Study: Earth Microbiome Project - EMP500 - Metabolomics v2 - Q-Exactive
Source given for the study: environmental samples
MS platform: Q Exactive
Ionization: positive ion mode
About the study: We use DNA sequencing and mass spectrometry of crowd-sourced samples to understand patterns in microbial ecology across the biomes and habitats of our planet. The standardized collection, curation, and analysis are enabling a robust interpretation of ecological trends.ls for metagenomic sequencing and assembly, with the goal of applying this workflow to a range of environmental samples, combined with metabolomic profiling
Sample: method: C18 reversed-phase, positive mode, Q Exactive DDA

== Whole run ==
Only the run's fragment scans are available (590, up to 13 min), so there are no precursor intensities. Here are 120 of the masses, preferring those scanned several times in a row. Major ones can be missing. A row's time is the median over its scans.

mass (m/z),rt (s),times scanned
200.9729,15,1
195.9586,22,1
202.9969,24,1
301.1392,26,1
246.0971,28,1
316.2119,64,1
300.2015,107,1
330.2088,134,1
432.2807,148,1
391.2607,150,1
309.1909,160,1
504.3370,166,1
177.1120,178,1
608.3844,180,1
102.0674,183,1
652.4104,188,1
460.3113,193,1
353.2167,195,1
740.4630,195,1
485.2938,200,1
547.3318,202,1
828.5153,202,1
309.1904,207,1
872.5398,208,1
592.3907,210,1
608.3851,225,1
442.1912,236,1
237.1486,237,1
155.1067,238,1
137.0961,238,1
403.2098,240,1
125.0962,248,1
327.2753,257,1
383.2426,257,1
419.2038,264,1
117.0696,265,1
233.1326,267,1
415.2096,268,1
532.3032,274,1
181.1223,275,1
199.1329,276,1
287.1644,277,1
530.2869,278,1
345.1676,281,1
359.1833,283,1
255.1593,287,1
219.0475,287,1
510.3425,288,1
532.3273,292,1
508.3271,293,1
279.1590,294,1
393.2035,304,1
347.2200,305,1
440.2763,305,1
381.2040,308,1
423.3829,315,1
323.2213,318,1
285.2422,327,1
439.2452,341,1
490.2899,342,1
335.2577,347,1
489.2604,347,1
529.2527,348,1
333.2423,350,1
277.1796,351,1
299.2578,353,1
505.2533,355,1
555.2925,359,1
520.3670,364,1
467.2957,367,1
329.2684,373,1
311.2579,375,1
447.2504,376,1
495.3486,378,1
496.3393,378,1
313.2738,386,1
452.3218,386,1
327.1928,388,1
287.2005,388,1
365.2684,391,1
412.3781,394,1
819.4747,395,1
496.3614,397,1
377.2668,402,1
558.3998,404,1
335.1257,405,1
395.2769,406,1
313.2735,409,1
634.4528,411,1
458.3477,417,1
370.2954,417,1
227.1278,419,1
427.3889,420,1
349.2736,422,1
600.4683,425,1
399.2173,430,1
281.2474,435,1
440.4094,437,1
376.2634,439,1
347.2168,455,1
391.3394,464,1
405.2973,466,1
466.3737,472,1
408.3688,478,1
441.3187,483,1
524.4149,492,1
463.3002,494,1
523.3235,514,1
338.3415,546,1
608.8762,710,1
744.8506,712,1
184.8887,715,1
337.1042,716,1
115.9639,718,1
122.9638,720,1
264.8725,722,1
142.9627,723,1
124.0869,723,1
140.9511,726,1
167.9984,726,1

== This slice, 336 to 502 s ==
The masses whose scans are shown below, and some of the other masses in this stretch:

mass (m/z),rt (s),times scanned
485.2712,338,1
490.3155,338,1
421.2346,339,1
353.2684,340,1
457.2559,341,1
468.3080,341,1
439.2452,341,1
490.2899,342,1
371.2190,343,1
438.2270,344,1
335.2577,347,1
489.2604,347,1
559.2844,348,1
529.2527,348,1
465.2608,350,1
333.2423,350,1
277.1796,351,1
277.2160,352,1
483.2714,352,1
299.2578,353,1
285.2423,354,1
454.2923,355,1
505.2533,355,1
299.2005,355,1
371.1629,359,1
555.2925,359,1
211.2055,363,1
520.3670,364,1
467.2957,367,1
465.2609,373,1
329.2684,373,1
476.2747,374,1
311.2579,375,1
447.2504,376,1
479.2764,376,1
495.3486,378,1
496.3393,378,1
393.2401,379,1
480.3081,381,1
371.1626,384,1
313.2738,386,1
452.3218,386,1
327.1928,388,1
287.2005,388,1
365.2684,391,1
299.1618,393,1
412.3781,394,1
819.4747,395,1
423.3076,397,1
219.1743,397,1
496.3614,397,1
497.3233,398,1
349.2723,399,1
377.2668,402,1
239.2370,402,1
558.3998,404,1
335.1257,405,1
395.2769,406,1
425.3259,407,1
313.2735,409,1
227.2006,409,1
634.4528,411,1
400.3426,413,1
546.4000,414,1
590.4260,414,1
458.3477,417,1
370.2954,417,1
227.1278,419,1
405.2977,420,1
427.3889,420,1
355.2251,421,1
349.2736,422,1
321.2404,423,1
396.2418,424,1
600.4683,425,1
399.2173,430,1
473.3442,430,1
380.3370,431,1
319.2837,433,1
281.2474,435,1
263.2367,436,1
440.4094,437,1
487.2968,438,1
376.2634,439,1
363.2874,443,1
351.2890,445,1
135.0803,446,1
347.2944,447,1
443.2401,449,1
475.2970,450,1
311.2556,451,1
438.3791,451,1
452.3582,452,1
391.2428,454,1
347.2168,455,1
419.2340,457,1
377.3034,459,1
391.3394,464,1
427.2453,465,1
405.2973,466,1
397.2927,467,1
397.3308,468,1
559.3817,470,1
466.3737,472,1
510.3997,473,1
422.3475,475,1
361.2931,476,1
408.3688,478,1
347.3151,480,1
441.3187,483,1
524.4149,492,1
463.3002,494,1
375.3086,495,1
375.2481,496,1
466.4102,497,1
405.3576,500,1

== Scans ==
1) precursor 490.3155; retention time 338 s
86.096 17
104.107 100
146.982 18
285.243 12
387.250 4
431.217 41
The ion is C28H44NO6+. This scan alone may not settle the call. Estimated probability 0.91.
Peak formulas, by exact mass:
  m/z 86.096 C5H12N+
  m/z 104.107 C5H14NO+
  m/z 285.243 C17H33O3+
Chance of each structure for C28H43NO6 [M+H]+:
  0.11 Borrelidin, CC1CC(C)CC(C)C(O)C(C#N)=CC=CCC(C2CCCC2C(=O)O)OC(=O)CC(O)C(C)C1
  0.89 something else

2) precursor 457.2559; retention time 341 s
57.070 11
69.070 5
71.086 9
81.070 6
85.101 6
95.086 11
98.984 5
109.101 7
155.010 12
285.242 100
Likely the lipid LPG 14:0 (C20H41O9P, [M+H]+). Estimated probability 0.82.
Peak formulas, by exact mass:
  m/z 57.070 C4H9+
  m/z 69.070 C5H9+
  m/z 71.086 C5H11+
  m/z 81.070 C6H9+
  m/z 85.101 C6H13+
  m/z 95.086 C7H11+
  m/z 98.984 H4O4P+
  m/z 109.101 C8H13+
  m/z 155.010 C3H8O5P+
  m/z 285.242 C17H33O3+

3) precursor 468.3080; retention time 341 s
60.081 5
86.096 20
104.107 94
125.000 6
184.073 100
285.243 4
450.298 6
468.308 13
LPC 14:0, C22H46NO7P, [M+H]+; lysophosphatidylcholine by its class-specific fragments. The spectrum gives chain length, not branching or attachment site.
Peak formulas, by exact mass:
  m/z 60.081 C3H10N+
  m/z 86.096 C5H12N+
  m/z 104.107 C5H14NO+
  m/z 125.000 C2H6O4P+
  m/z 184.073 C5H15NO4P+
  m/z 450.298 C22H45NO6P+ (H2O lost)
  m/z 468.308 C22H47NO7P+ precursor

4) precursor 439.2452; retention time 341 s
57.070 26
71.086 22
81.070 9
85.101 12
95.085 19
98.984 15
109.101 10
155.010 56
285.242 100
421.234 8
Elutes with scan 2, and together they fit one molecule, C20H41O9P, as [M+H]+ there and [M+H-H2O]+ here. The ion is then C20H40O8P+.
Peak formulas, by exact mass:
  m/z 57.070 C4H9+
  m/z 71.086 C5H11+
  m/z 81.070 C6H9+
  m/z 85.101 C6H13+
  m/z 95.085 C7H11+
  m/z 98.984 H4O4P+
  m/z 109.101 C8H13+
  m/z 155.010 C3H8O5P+
  m/z 285.242 C17H33O3+
  m/z 421.234 C20H38O7P+ (H2O lost)

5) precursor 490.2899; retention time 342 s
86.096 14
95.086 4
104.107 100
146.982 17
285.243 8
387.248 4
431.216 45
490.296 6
Comes out with scan 3, and the two masses fit one molecule, C22H46NO7P, as [M+H]+ there and [M+Na]+ here. C22H46NO7P, seen as [M+Na]+: LPC 14:0. The spectrum gives chain length, not branching or attachment site. Compound class: lysophosphatidylcholine.
Peak formulas, by exact mass:
  m/z 86.096 C5H12N+
  m/z 104.107 C5H14NO+
  m/z 146.982 C2H5NaO4P+
  m/z 431.216 C19H37NaO7P+ (C3H9N lost)

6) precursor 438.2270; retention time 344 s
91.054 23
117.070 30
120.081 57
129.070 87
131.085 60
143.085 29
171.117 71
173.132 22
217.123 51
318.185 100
The ion is C26H32NO5+. Estimated probability 0.92.
Peak formulas, by exact mass:
  m/z 91.054 C7H7+
  m/z 117.070 C9H9+
  m/z 120.081 C8H10N+
  m/z 129.070 C10H9+
  m/z 131.085 C10H11+
  m/z 143.085 C11H11+
  m/z 171.117 C13H15+
  m/z 173.132 C13H17+
  m/z 217.123 C14H17O2+
  m/z 318.185 C22H24NO+

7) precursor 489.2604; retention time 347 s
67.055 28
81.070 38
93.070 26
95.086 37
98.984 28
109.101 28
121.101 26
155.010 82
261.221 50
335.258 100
Ion formula probably C24H42O8P+. Estimated probability 0.79. Likely class: Glycerophospholipids.
Peak formulas, by exact mass:
  m/z 67.055 C5H7+
  m/z 81.070 C6H9+
  m/z 93.070 C7H9+
  m/z 95.086 C7H11+
  m/z 98.984 H4O4P+
  m/z 109.101 C8H13+
  m/z 121.101 C9H13+
  m/z 155.010 C3H8O5P+
  m/z 261.221 C18H29O+
  m/z 335.258 C21H35O3+

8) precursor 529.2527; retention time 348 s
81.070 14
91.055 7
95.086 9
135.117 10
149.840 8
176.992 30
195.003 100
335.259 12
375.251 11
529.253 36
A weak lead: LPG 18:3, C24H43O9P, [M+Na]+. Estimated probability 0.61.
Peak formulas, by exact mass:
  m/z 81.070 C6H9+
  m/z 91.055 C7H7+
  m/z 95.086 C7H11+
  m/z 135.117 C10H15+
  m/z 176.992 C3H7NaO5P+
  m/z 195.003 C3H9NaO6P+
  m/z 375.251 C21H36NaO4+
  m/z 529.253 C24H43NaO9P+ precursor

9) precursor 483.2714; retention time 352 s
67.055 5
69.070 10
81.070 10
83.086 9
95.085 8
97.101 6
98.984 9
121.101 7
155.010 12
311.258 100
Ion C22H44O9P+, likely [M+H]+ of C22H43O9P; structure open. Estimated probability 0.96. Likely class: Glycerophospholipids.
Peak formulas, by exact mass:
  m/z 67.055 C5H7+
  m/z 69.070 C5H9+
  m/z 81.070 C6H9+
  m/z 83.086 C6H11+
  m/z 95.085 C7H11+
  m/z 97.101 C7H13+
  m/z 98.984 H4O4P+
  m/z 121.101 C9H13+
  m/z 155.010 C3H8O5P+
  m/z 311.258 C19H35O3+

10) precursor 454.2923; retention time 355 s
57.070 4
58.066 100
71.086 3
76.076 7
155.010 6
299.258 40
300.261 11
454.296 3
Ion C21H45NO7P+, likely [M+H]+ of C21H44NO7P; structure open. Estimated probability 0.97. Likely class: Glycerophospholipids.
Peak formulas, by exact mass:
  m/z 57.070 C4H9+
  m/z 58.066 C3H8N+
  m/z 76.076 C3H10NO+
  m/z 155.010 C3H8O5P+
  m/z 299.258 C18H35O3+
  m/z 454.296 C21H45NO7P+ precursor
Chance of each structure for C21H44NO7P [M+H]+:
  0.14 CCC(C)CCCCCCCCCCC(=O)OCC(O)COP(=O)(O)OCCNC
  0.12 CCCCCCCCCCCCCCC(=O)OCC(O)COP(=O)(O)OCCNC (in silico)
  0.74 something else

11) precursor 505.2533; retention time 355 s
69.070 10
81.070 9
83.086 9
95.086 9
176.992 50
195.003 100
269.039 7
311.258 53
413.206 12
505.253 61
Comes out with scan 9, and together they fit one molecule, C22H43O9P, as [M+H]+ there and [M+Na]+ here. Lipid LPG 16:1 (C22H43O9P, [M+Na]+); chains and positions are not fixed. Estimated probability 0.97.
Peak formulas, by exact mass:
  m/z 69.070 C5H9+
  m/z 81.070 C6H9+
  m/z 83.086 C6H11+
  m/z 95.086 C7H11+
  m/z 176.992 C3H7NaO5P+
  m/z 195.003 C3H9NaO6P+
  m/z 311.258 C19H35O3+
  m/z 413.206 C19H35NaO6P+ (C3H8O3 lost)
  m/z 505.253 C22H43NaO9P+ precursor

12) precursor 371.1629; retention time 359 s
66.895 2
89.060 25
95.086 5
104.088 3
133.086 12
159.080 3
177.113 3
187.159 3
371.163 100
Ion formula probably C25H23O3+. May be an in-source fragment. Estimated probability 0.53.
Peak formulas, by exact mass:
  m/z 95.086 C7H11+
  m/z 159.080 C11H11O+
  m/z 371.163 C25H23O3+ precursor

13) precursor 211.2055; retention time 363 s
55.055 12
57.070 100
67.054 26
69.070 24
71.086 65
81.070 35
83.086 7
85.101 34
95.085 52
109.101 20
The ion is C14H27O+. Estimated probability 1.00. Likely class: Fatty Acyls.
Peak formulas, by exact mass:
  m/z 55.055 C4H7+
  m/z 57.070 C4H9+
  m/z 67.054 C5H7+
  m/z 69.070 C5H9+
  m/z 71.086 C5H11+
  m/z 81.070 C6H9+
  m/z 83.086 C6H11+
  m/z 85.101 C6H13+
  m/z 95.085 C7H11+
  m/z 109.101 C8H13+

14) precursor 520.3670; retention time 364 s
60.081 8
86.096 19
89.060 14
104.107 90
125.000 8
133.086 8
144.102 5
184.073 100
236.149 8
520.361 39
Ranked ion formulas (unconfirmed): C27H54NO6S+, score 0.25. Low-mass fragments fit 144.102 C7H14NO2+, 133.086 C6H13O3+, 104.107 C5H14NO+, 89.060 C4H9O2+, 86.096 C5H12N+, 60.081 C3H10N+. Commonly read as 104.107 (choline), though other structures fit.

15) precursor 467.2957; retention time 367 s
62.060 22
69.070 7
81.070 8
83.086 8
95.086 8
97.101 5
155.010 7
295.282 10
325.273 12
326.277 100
The ion is C22H45NO7P+. What was isolated is the M+1 isotope of that ion.

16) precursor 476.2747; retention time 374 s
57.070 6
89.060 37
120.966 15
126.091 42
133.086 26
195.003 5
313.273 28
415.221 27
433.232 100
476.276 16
A weak lead: LPE 16:0, C21H44NO7P, [M+Na]+. Estimated probability 0.55.
Peak formulas, by exact mass:
  m/z 57.070 C4H9+
  m/z 89.060 C4H9O2+
  m/z 126.091 C7H12NO+
  m/z 133.086 C6H13O3+
  m/z 195.003 C3H9NaO6P+
  m/z 313.273 C19H37O3+
  m/z 415.221 C19H37NaO6P+ (C2H7NO lost)
  m/z 433.232 C19H39NaO7P+ (C2H5N lost)
  m/z 476.276 C21H44NNaO7P+ precursor

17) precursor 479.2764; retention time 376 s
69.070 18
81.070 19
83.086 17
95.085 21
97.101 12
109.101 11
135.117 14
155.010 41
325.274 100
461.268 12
The ion is C23H44O8P+. Estimated probability 0.91. Likely class: Glycerophospholipids.
Peak formulas, by exact mass:
  m/z 69.070 C5H9+
  m/z 81.070 C6H9+
  m/z 83.086 C6H11+
  m/z 95.085 C7H11+
  m/z 97.101 C7H13+
  m/z 109.101 C8H13+
  m/z 135.117 C10H15+
  m/z 155.010 C3H8O5P+
  m/z 325.274 C20H37O3+

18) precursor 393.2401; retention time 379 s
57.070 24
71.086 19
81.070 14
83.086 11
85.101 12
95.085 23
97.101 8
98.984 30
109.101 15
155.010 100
The ion is C19H38O6P+. Estimated probability 1.00. Likely class: Glycerophospholipids.
Peak formulas, by exact mass:
  m/z 57.070 C4H9+
  m/z 71.086 C5H11+
  m/z 81.070 C6H9+
  m/z 83.086 C6H11+
  m/z 85.101 C6H13+
  m/z 95.085 C7H11+
  m/z 97.101 C7H13+
  m/z 98.984 H4O4P+
  m/z 109.101 C8H13+
  m/z 155.010 C3H8O5P+

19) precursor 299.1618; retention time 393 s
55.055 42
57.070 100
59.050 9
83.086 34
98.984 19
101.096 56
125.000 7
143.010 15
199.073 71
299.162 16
C12H27O6P, seen as [M+H]+. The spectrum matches Bis(2-butoxyethyl) hydrogen phosphate, CCCCOCCOP(=O)(O)OCCOCCCC (MSI level 2).
Peak formulas, by exact mass:
  m/z 55.055 C4H7+
  m/z 57.070 C4H9+ (*CCCC)
  m/z 59.050 C3H7O+
  m/z 83.086 C6H11+
  m/z 98.984 H4O4P+
  m/z 101.096 C6H13O+ (*CCOCCCC)
  m/z 143.010 C2H8O5P+
  m/z 199.073 C6H16O5P+ (*OP(=O)(O)OCCOCCCC)
  m/z 299.162 C12H28O6P+ precursor

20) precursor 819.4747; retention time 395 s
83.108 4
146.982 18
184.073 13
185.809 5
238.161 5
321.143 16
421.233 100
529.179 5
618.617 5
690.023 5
Ion formula probably C36H78NaO14P2+. Estimated probability 0.82.
Peak formulas, by exact mass:
  m/z 321.143 C12H27NaO6P+
  m/z 421.233 C18H39NaO7P+

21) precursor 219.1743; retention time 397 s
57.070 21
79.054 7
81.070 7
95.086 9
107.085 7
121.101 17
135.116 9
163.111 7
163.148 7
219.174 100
The ion is C15H23O+. Estimated probability 1.00.
Peak formulas, by exact mass:
  m/z 57.070 C4H9+
  m/z 79.054 C6H7+
  m/z 81.070 C6H9+
  m/z 95.086 C7H11+
  m/z 107.085 C8H11+
  m/z 121.101 C9H13+ (C6H10O lost)
  m/z 135.116 C10H15+ (C5H8O lost)
  m/z 163.111 C11H15O+ (C4H8 lost)
  m/z 163.148 C12H19+ (C3H4O lost)
  m/z 219.174 C15H23O+ precursor

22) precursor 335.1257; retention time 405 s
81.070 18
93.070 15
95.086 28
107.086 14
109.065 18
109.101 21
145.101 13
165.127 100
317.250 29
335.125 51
Ranked ion formulas (unconfirmed): C14H24O7P+, score 0.37. Low-mass fragments fit 165.127 C11H17O+, 145.101 C11H13+, 109.101 C8H13+, 109.065 C7H9O+, 107.086 C8H11+, 95.086 C7H11+, 93.070 C7H9+, 81.070 C6H9+.

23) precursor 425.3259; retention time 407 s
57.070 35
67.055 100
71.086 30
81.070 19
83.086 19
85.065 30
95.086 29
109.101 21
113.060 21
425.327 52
The ion is C25H45O5+. Estimated probability 0.99.
Peak formulas, by exact mass:
  m/z 57.070 C4H9+
  m/z 67.055 C5H7+
  m/z 71.086 C5H11+
  m/z 81.070 C6H9+
  m/z 83.086 C6H11+
  m/z 85.065 C5H9O+
  m/z 95.086 C7H11+
  m/z 109.101 C8H13+
  m/z 113.060 C6H9O2+
  m/z 425.327 C25H45O5+ precursor

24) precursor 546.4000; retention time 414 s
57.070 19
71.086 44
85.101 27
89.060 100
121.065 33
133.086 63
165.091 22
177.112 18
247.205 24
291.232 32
The ion is C29H56NO8+. Estimated probability 1.00. Likely class: Benzene and substituted derivatives.
Peak formulas, by exact mass:
  m/z 57.070 C4H9+
  m/z 71.086 C5H11+
  m/z 85.101 C6H13+
  m/z 121.065 C8H9O+
  m/z 165.091 C10H13O2+
  m/z 247.205 C17H27O+
  m/z 291.232 C19H31O2+

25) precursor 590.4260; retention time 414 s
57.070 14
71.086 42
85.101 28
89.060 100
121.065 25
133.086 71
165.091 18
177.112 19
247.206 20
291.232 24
Ion C31H60NO9+, likely [M+NH4]+ of C31H56O9; structure open. Estimated probability 0.98. Likely class: Phenol ethers.
Peak formulas, by exact mass:
  m/z 57.070 C4H9+
  m/z 71.086 C5H11+
  m/z 85.101 C6H13+
  m/z 121.065 C8H9O+
  m/z 165.091 C10H13O2+
  m/z 247.206 C17H27O+
  m/z 291.232 C19H31O2+
Chance of each structure for C31H56O9 [M+NH4]+:
  0.42 CCCCCCCCCc1ccc(OCCOCCOCCOCCOCCOCCOCCOCCO)cc1
  0.07 CCCCCCC(C)(C)c1ccc(OCCOCCOCCOCCOCCOCCOCCOCCO)cc1
  0.03 CCC(C)CCC(CC)c1ccc(OCCOCCOCCOCCOCCOCCOCCOCCO)cc1
  0.48 something else

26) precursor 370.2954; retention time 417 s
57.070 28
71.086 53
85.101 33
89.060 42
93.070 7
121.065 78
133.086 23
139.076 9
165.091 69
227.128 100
Ion C21H40NO4+, likely [M+NH4]+ of C21H36O4; structure open. Estimated probability 0.97. Likely class: Phenol ethers.
Peak formulas, by exact mass:
  m/z 57.070 C4H9+
  m/z 71.086 C5H11+
  m/z 85.101 C6H13+
  m/z 93.070 C7H9+
  m/z 121.065 C8H9O+
  m/z 139.076 C8H11O2+
  m/z 165.091 C10H13O2+
  m/z 227.128 C12H19O4+
Chance of each structure for C21H36O4 [M+NH4]+:
  0.29 CCCCCCC(C)(C)c1ccc(OCCOCCOCCO)cc1
  0.71 something else

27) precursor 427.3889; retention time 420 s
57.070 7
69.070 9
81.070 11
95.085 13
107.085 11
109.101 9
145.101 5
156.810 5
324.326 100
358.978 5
Ion C25H51N2O3+, likely [M+H]+ of C25H50N2O3; structure open. Estimated probability 0.79. Likely class: Carboxylic acids and derivatives.
Peak formulas, by exact mass:
  m/z 57.070 C4H9+
  m/z 69.070 C5H9+
  m/z 81.070 C6H9+
  m/z 95.085 C7H11+
  m/z 107.085 C8H11+
  m/z 109.101 C8H13+
  m/z 145.101 C11H13+
  m/z 324.326 C21H42NO+
Chance of each structure for C25H50N2O3 [M+H]+:
  0.53 carboxymethyl-dimethyl-[3-(octadecanoylamino)propyl]azanium, CCCCCCCCCCCCCCCCCC(=O)NCCC[N+](C)(C)CC(=O)[O-]
  0.03 CC(C)CCCCCCCCCCCCCCC(=O)NCCC[N+](C)(C)CC(=O)[O-]
  0.44 something else

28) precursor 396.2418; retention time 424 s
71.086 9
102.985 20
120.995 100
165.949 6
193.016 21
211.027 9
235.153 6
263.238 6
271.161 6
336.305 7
Ion C18H38NO6S+, likely [M+NH4]+ of C18H34O6S; structure open. Estimated probability 0.94. Likely class: Carboxylic acids and derivatives.
Peak formulas, by exact mass:
  m/z 71.086 C5H11+
  m/z 102.985 C3H3O2S+
  m/z 120.995 C3H5O3S+
  m/z 193.016 C6H9O5S+
  m/z 211.027 C6H11O6S+
Chance of each structure for C18H34O6S [M+NH4]+:
  0.17 CCCCCCCCCCCCOC(=O)CCS(=O)(=O)CCC(=O)O (in silico)
  0.83 something else

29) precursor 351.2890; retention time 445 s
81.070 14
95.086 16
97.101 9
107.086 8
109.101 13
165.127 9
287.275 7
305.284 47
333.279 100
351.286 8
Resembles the [M+H-2H2O]+ spectrum of bempedoic acid (CC(C)(CCCCCC(O)CCCCCC(C)(C)C(=O)O)C(=O)O, m/z 309.2424); the precursor differs by +C3H6. Ion formula C22H39O3+. Likely change: C3H6 more (longer chain). Treat the relationship as a lead only.
Peak formulas, by exact mass:
  m/z 81.070 C6H9+
  m/z 95.086 C7H11+
  m/z 97.101 C7H13+
  m/z 107.086 C8H11+
  m/z 109.101 C8H13+
  m/z 165.127 C11H17O+
  m/z 305.284 C21H37O+ (CH2O2 lost)
  m/z 333.279 C22H37O2+ (H2O lost)
  m/z 351.286 C22H39O3+ precursor

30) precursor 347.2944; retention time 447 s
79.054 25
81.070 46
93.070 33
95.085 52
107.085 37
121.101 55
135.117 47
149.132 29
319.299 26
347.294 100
The ion is C23H39O2+. Estimated probability 0.99.
Peak formulas, by exact mass:
  m/z 79.054 C6H7+
  m/z 81.070 C6H9+
  m/z 93.070 C7H9+
  m/z 95.085 C7H11+
  m/z 107.085 C8H11+
  m/z 121.101 C9H13+
  m/z 135.117 C10H15+
  m/z 149.132 C11H17+
  m/z 319.299 C22H39O+ (CO lost)
  m/z 347.294 C23H39O2+ precursor

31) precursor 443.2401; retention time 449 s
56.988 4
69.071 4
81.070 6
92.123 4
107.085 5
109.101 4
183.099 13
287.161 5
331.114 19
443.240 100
Ion C24H36NaO6+, likely [M+Na]+ of C24H36O6; structure open. Estimated probability 0.94. Likely class: Benzene and substituted derivatives.
Peak formulas, by exact mass:
  m/z 69.071 C5H9+
  m/z 81.070 C6H9+
  m/z 107.085 C8H11+
  m/z 109.101 C8H13+
  m/z 183.099 C8H16NaO3+
  m/z 331.114 C16H20NaO6+
  m/z 443.240 C24H36NaO6+ precursor

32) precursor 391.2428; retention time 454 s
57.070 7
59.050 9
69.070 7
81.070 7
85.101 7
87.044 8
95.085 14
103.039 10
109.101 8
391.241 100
Ranked ion formulas (unconfirmed): C18H35N2O7+, score 0.16. Low-mass fragments fit 109.101 C8H13+, 103.039 C4H7O3+, 95.085 C7H11+, 87.044 C4H7O2+, 85.101 C6H13+, 81.070 C6H9+, 69.070 C5H9+, 59.050 C3H7O+, 57.070 C4H9+.

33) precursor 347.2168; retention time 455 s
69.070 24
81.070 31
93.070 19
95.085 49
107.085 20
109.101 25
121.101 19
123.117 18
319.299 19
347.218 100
Ranked ion formulas (unconfirmed): C16H31N2O6+, score 0.26. Low-mass fragments fit 123.117 C9H15+, 121.101 C9H13+, 109.101 C8H13+, 107.085 C8H11+, 95.085 C7H11+, 93.070 C7H9+, 81.070 C6H9+, 69.070 C5H9+.

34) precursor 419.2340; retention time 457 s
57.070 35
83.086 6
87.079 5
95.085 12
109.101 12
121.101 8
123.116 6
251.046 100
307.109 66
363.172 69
[M+H]+ of C24H35O4P; a weak lead is CC(C)(C)c1ccc(OP(=O)(O)Oc2ccccc2C(C)(C)C)c(C(C)(C)C)c1 or something close to it. Estimated probability 0.50. Likely class: Organic phosphoric acids and derivatives.
Peak formulas, by exact mass:
  m/z 57.070 C4H9+
  m/z 83.086 C6H11+
  m/z 87.079 C5H11O+
  m/z 95.085 C7H11+
  m/z 109.101 C8H13+
  m/z 121.101 C9H13+
  m/z 123.116 C9H15+
  m/z 251.046 C12H12O4P+
  m/z 307.109 C16H20O4P+
  m/z 363.172 C20H28O4P+ (C4H8 lost)
Chance of each structure for C24H35O4P [M+H]+:
  0.22 CC(C)(C)c1ccc(OP(=O)(O)Oc2ccccc2C(C)(C)C)c(C(C)(C)C)c1
  0.05 CC(C)(C)c1ccc(OP(=O)(O)Oc2ccc(C(C)(C)C)cc2C(C)(C)C)cc1 (in silico)
  0.73 something else

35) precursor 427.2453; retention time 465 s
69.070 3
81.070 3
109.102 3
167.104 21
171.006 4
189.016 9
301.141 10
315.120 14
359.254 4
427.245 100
Ion C24H36NaO5+, likely [M+Na]+ of C24H36O5; structure open. Estimated probability 0.97. Likely class: Benzene and substituted derivatives.
Peak formulas, by exact mass:
  m/z 69.070 C5H9+
  m/z 81.070 C6H9+
  m/z 109.102 C8H13+
  m/z 167.104 C8H16NaO2+
  m/z 189.016 C8H6NaO4+
  m/z 301.141 C16H22NaO4+
  m/z 315.120 C16H20NaO5+
  m/z 427.245 C24H36NaO5+ precursor
Chance of each structure for C24H36O5 [M+Na]+:
  0.08 CCCCC(CC)COC(=O)c1ccccc1C(=O)OCC(CC)CCC(C)=O (in silico)
  0.05 2-O-octanoyl 1-O-octyl benzene-1,2-dicarboxylate, CCCCCCCCOC(=O)c1ccccc1C(=O)OC(=O)CCCCCCC
  0.87 something else

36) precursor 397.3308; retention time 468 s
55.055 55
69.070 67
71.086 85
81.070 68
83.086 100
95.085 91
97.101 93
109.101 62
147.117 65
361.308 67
The ion is C24H45O4+. Estimated probability 1.00. Likely class: Fatty Acyls.
Peak formulas, by exact mass:
  m/z 55.055 C4H7+
  m/z 69.070 C5H9+
  m/z 71.086 C5H11+
  m/z 81.070 C6H9+
  m/z 83.086 C6H11+
  m/z 95.085 C7H11+
  m/z 97.101 C7H13+
  m/z 109.101 C8H13+
  m/z 147.117 C11H15+

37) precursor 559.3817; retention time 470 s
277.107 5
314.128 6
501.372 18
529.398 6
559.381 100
The ion is C28H56NaO9+. This ion alone may not settle the call.

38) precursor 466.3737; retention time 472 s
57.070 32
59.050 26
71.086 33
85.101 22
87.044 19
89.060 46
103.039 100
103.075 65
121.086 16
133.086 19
Ion formula probably C24H52NO7+. Estimated probability 0.52.
Peak formulas, by exact mass:
  m/z 57.070 C4H9+
  m/z 59.050 C3H7O+
  m/z 71.086 C5H11+
  m/z 85.101 C6H13+
  m/z 87.044 C4H7O2+
  m/z 103.039 C4H7O3+
  m/z 103.075 C5H11O2+
  m/z 121.086 C5H13O3+
Chance of each structure for C24H48O7 [M+NH4]+:
  0.31 CCCCCCCCCCCCCCOCCOCCOCCOCCOCC(=O)O
  0.69 something else

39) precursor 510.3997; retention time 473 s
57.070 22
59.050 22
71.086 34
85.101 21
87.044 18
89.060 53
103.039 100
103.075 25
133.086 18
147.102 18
Ion C26H56NO8+, likely [M+NH4]+ of C26H52O8; structure open. Estimated probability 0.91.
Peak formulas, by exact mass:
  m/z 57.070 C4H9+
  m/z 59.050 C3H7O+
  m/z 71.086 C5H11+
  m/z 85.101 C6H13+
  m/z 87.044 C4H7O2+
  m/z 89.060 C4H9O2+
  m/z 103.039 C4H7O3+
  m/z 103.075 C5H11O2+
  m/z 133.086 C6H13O3+
  m/z 147.102 C7H15O3+
Chance of each structure for C26H52O8 [M+NH4]+:
  0.13 CCCCCCCCCCCCCCOCCOCCOCCOCCOCCOCC(=O)O
  0.87 something else

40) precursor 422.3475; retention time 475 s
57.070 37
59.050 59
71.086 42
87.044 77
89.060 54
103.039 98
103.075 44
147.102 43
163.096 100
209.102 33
Ion C22H48NO6+, likely [M+NH4]+ of C22H44O6; structure open. Estimated probability 0.96.
Peak formulas, by exact mass:
  m/z 57.070 C4H9+
  m/z 59.050 C3H7O+
  m/z 71.086 C5H11+
  m/z 87.044 C4H7O2+
  m/z 103.039 C4H7O3+
  m/z 103.075 C5H11O2+
  m/z 147.102 C7H15O3+
  m/z 163.096 C7H15O4+
  m/z 209.102 C8H17O6+
Chance of each structure for C22H44O6 [M+NH4]+:
  0.18 2-[2-[2-(2-tetradecoxyethoxy)ethoxy]ethoxy]acetic acid, CCCCCCCCCCCCCCOCCOCCOCCOCC(=O)O
  0.82 something else

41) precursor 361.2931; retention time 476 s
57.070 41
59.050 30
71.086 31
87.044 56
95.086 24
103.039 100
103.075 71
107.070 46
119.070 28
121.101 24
Low-mass fragments fit 121.101 C9H13+, 119.070 C5H11O3+, 107.070 C4H11O3+, 103.075 C5H11O2+, 103.039 C4H7O3+, 95.086 C7H11+, 87.044 C4H7O2+, 71.086 C5H11+, 59.050 C3H7O+, 57.070 C4H9+.

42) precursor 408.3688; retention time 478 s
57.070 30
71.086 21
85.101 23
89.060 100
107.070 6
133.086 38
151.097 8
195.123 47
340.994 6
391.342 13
Ion C22H50NO5+, likely [M+NH4]+ of C22H46O5; structure open. Estimated probability 0.97. Likely class: Organooxygen compounds.
Peak formulas, by exact mass:
  m/z 57.070 C4H9+
  m/z 71.086 C5H11+
  m/z 85.101 C6H13+
  m/z 107.070 C4H11O3+
  m/z 151.097 C6H15O4+
  m/z 195.123 C8H19O5+
  m/z 391.342 C22H47O5+ (NH3 lost)
Chance of each structure for C22H46O5 [M+NH4]+:
  0.54 2-[2-[2-(2-tetradecoxyethoxy)ethoxy]ethoxy]ethanol, CCCCCCCCCCCCCCOCCOCCOCCOCCO
  0.46 something else

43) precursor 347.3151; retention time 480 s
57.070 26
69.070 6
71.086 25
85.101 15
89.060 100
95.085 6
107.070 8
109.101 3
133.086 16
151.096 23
Ion C20H43O4+, likely [M+H]+ of C20H42O4; structure open. Estimated probability 0.98. Likely class: Organooxygen compounds.
Peak formulas, by exact mass:
  m/z 57.070 C4H9+
  m/z 69.070 C5H9+
  m/z 71.086 C5H11+
  m/z 85.101 C6H13+
  m/z 95.085 C7H11+
  m/z 107.070 C4H11O3+
  m/z 151.096 C6H15O4+
Chance of each structure for C20H42O4 [M+H]+:
  0.52 2-[2-(2-tetradecoxyethoxy)ethoxy]ethanol, CCCCCCCCCCCCCCOCCOCCOCCO
  0.48 something else

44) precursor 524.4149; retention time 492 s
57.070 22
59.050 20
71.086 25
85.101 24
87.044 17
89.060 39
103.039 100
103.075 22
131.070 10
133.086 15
Ion C27H58NO8+, likely [M+NH4]+ of C27H54O8; structure open. Estimated probability 0.99. Likely class: Carboxylic acids and derivatives.
Peak formulas, by exact mass:
  m/z 57.070 C4H9+
  m/z 59.050 C3H7O+
  m/z 71.086 C5H11+
  m/z 85.101 C6H13+
  m/z 87.044 C4H7O2+
  m/z 103.039 C4H7O3+
  m/z 103.075 C5H11O2+
  m/z 131.070 C6H11O3+
Chance of each structure for C27H54O8 [M+NH4]+:
  0.24 CCCCCCCCCCCCCCCOCCOCCOCCOCCOCCOCC(=O)O
  0.76 something else

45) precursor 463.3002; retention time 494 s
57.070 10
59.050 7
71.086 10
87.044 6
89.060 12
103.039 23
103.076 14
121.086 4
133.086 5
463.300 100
Ranked ion formulas (unconfirmed): C22H43N2O8+, score 0.21. Low-mass fragments fit 133.086 C6H13O3+, 121.086 C5H13O3+, 103.076 C5H11O2+, 103.039 C4H7O3+, 89.060 C4H9O2+, 87.044 C4H7O2+, 71.086 C5H11+, 59.050 C3H7O+, 57.070 C4H9+. Commonly read as 133.086 (polyethylene glycol unit), 89.060 (polyethylene glycol unit), though other structures fit.

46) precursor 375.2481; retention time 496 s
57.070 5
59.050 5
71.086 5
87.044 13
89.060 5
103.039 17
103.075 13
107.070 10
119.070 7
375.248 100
Low-mass fragments fit 119.070 C5H11O3+, 107.070 C4H11O3+, 103.075 C5H11O2+, 103.039 C4H7O3+, 89.060 C4H9O2+, 87.044 C4H7O2+, 71.086 C5H11+, 57.070 C4H9+. Commonly read as 89.060 (polyethylene glycol unit), though other structures fit.

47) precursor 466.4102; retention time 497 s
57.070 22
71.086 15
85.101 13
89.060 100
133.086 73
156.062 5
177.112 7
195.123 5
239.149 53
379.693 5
[M+NH4]+ of C25H52O6; a weak lead is CCCCCCCCCCCCCCCOCCOCCOCCOCCOCCO or something close to it. Estimated probability 0.57. Likely class: Organooxygen compounds.
Peak formulas, by exact mass:
  m/z 57.070 C4H9+
  m/z 71.086 C5H11+
  m/z 85.101 C6H13+
  m/z 195.123 C8H19O5+
  m/z 239.149 C10H23O6+

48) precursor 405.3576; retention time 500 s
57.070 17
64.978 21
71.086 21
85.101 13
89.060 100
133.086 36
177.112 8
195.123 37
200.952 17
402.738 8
Ion C23H49O5+, likely [M+H]+ of C23H48O5; structure open. Estimated probability 0.95. Likely class: Organooxygen compounds.
Peak formulas, by exact mass:
  m/z 57.070 C4H9+
  m/z 71.086 C5H11+
  m/z 85.101 C6H13+
  m/z 195.123 C8H19O5+

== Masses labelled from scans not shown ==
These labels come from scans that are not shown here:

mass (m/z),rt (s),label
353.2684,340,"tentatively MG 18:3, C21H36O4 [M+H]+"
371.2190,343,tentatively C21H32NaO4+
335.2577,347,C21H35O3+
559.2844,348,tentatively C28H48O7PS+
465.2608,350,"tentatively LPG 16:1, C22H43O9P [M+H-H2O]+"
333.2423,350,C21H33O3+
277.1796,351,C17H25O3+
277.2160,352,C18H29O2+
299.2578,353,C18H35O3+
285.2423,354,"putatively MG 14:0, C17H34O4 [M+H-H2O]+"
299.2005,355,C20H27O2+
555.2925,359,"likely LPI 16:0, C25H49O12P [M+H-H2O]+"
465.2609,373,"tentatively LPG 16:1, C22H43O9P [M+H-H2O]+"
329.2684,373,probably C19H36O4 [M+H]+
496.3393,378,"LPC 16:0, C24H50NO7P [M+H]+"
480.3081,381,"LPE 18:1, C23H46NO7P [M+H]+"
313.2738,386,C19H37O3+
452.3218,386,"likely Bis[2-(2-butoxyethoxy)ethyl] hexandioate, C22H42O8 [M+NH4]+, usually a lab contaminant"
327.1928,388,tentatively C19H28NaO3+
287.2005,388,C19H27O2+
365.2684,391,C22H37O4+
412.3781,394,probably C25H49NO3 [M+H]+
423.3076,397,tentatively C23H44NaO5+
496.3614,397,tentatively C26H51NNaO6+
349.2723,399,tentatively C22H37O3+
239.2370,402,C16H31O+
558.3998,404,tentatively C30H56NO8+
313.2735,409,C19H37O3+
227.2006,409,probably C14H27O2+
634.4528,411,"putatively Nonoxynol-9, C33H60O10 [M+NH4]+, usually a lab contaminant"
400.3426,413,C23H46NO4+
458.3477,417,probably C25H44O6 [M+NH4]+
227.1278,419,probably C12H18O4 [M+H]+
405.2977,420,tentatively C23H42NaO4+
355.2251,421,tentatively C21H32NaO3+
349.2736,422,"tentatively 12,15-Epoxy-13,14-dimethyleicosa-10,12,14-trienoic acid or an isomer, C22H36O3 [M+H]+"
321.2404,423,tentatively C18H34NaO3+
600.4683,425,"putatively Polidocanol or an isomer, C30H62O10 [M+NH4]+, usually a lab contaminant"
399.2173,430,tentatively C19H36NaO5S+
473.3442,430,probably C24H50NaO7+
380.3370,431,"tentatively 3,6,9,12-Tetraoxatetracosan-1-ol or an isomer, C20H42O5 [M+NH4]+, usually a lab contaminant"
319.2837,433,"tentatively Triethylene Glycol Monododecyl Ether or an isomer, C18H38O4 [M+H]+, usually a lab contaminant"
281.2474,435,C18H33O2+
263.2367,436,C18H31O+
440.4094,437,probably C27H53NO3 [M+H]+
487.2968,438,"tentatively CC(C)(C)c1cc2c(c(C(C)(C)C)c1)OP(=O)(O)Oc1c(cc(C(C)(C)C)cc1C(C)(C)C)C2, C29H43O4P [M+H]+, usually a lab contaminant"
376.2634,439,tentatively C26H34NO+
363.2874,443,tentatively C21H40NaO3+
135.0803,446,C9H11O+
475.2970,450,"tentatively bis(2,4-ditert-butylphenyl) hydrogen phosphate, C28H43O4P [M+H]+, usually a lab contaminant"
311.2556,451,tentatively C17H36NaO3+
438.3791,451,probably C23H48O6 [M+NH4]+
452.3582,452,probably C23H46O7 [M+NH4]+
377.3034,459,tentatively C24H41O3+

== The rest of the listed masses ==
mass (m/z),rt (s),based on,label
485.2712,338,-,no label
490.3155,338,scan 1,probably C28H44NO6+
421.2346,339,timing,probably [M+H-2H2O]+ of the molecule that gives 457.2559 (likely LPG 14:0)
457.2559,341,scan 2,"likely LPG 14:0, C20H41O9P [M+H]+"
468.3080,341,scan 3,"LPC 14:0, C22H46NO7P [M+H]+"
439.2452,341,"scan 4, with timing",probably [M+H-H2O]+ of the molecule that gives 457.2559 (likely LPG 14:0)
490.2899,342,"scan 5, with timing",probably [M+Na]+ of the molecule that gives 468.3080 (LPC 14:0)
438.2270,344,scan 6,C26H32NO5+
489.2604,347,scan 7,tentatively C24H42O8P+
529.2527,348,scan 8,"tentatively LPG 18:3, C24H43O9P [M+Na]+"
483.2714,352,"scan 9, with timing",probably [M+H]+ of the molecule that gives 505.2533 (LPG 16:1)
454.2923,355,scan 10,probably C21H44NO7P [M+H]+
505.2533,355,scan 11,"LPG 16:1, C22H43O9P [M+Na]+"
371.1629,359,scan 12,tentatively C25H23O3+
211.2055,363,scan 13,C14H27O+
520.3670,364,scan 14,no label
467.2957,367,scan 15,perhaps an isotope peak of C22H45NO7P+
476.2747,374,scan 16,"tentatively LPE 16:0, C21H44NO7P [M+Na]+"
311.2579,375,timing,probably [M+H-H2O]+ of the molecule that gives 329.2684 (C19H36O4)
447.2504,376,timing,probably [M+H-2H2O]+ of the molecule that gives 465.2609 (tentatively LPG 16:1)
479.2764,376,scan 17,C23H44O8P+
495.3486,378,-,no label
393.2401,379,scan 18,C19H38O6P+
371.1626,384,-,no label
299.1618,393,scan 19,"putatively Bis(2-butoxyethyl) hydrogen phosphate, C12H27O6P [M+H]+, usually a lab contaminant"
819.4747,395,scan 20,tentatively C36H78NaO14P2+
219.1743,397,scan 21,C15H23O+
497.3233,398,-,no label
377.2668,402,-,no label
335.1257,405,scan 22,no label
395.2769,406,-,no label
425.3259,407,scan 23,C25H45O5+
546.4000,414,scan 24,"C29H56NO8+, in a PEG-type series, so probably a contaminant"
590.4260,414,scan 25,"probably C31H56O9 [M+NH4]+, in a PEG-type series, so probably a contaminant"
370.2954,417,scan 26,probably C21H36O4 [M+NH4]+
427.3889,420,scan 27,probably C25H50N2O3 [M+H]+
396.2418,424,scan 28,probably C18H34O6S [M+NH4]+
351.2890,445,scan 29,C22H39O3+
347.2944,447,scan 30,C23H39O2+
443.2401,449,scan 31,probably C24H36O6 [M+Na]+
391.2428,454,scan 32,no label
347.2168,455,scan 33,no label
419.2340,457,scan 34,"tentatively CC(C)(C)c1ccc(OP(=O)(O)Oc2ccccc2C(C)(C)C)c(C(C)(C)C)c1 or an isomer, C24H35O4P [M+H]+, usually a lab contaminant"
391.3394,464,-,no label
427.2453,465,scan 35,probably C24H36O5 [M+Na]+
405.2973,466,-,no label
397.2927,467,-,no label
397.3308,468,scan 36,C24H45O4+
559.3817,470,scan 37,probably C28H56NaO9+
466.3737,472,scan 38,tentatively C24H52NO7+
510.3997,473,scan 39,probably C26H52O8 [M+NH4]+
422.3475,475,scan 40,probably C22H44O6 [M+NH4]+
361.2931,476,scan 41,no label
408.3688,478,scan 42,probably C22H46O5 [M+NH4]+
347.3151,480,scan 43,probably C20H42O4 [M+H]+
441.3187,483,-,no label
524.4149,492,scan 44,probably C27H54O8 [M+NH4]+
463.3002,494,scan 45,no label
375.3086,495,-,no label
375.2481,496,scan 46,no label
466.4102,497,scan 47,"tentatively CCCCCCCCCCCCCCCOCCOCCOCCOCCOCCO or an isomer, C25H52O6 [M+NH4]+, usually a lab contaminant"
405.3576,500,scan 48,probably C23H48O5 [M+H]+

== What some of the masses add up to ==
- At 341 s, 3 masses probably come from one molecule, likely LPG 14:0 (C20H41O9P): 457.2559 [M+H]+, 439.2452 [M+H-H2O]+ and 421.2346 [M+H-2H2O]+.
- At 341 s, 2 masses probably come from one molecule, LPC 14:0 (C22H46NO7P): 468.3080 [M+H]+ and 490.2899 [M+Na]+.
- At 355 s, 2 masses probably come from one molecule, LPG 16:1 (C22H43O9P): 505.2533 [M+Na]+ and 483.2714 [M+H]+.
- At 373 s, 2 masses probably come from one molecule, tentatively LPG 16:1 (C22H43O9P): 465.2609 [M+H-H2O]+ and 447.2504 [M+H-2H2O]+.
- At 373 s, 2 masses probably come from one molecule, C19H36O4: 329.2684 [M+H]+ and 311.2579 [M+H-H2O]+.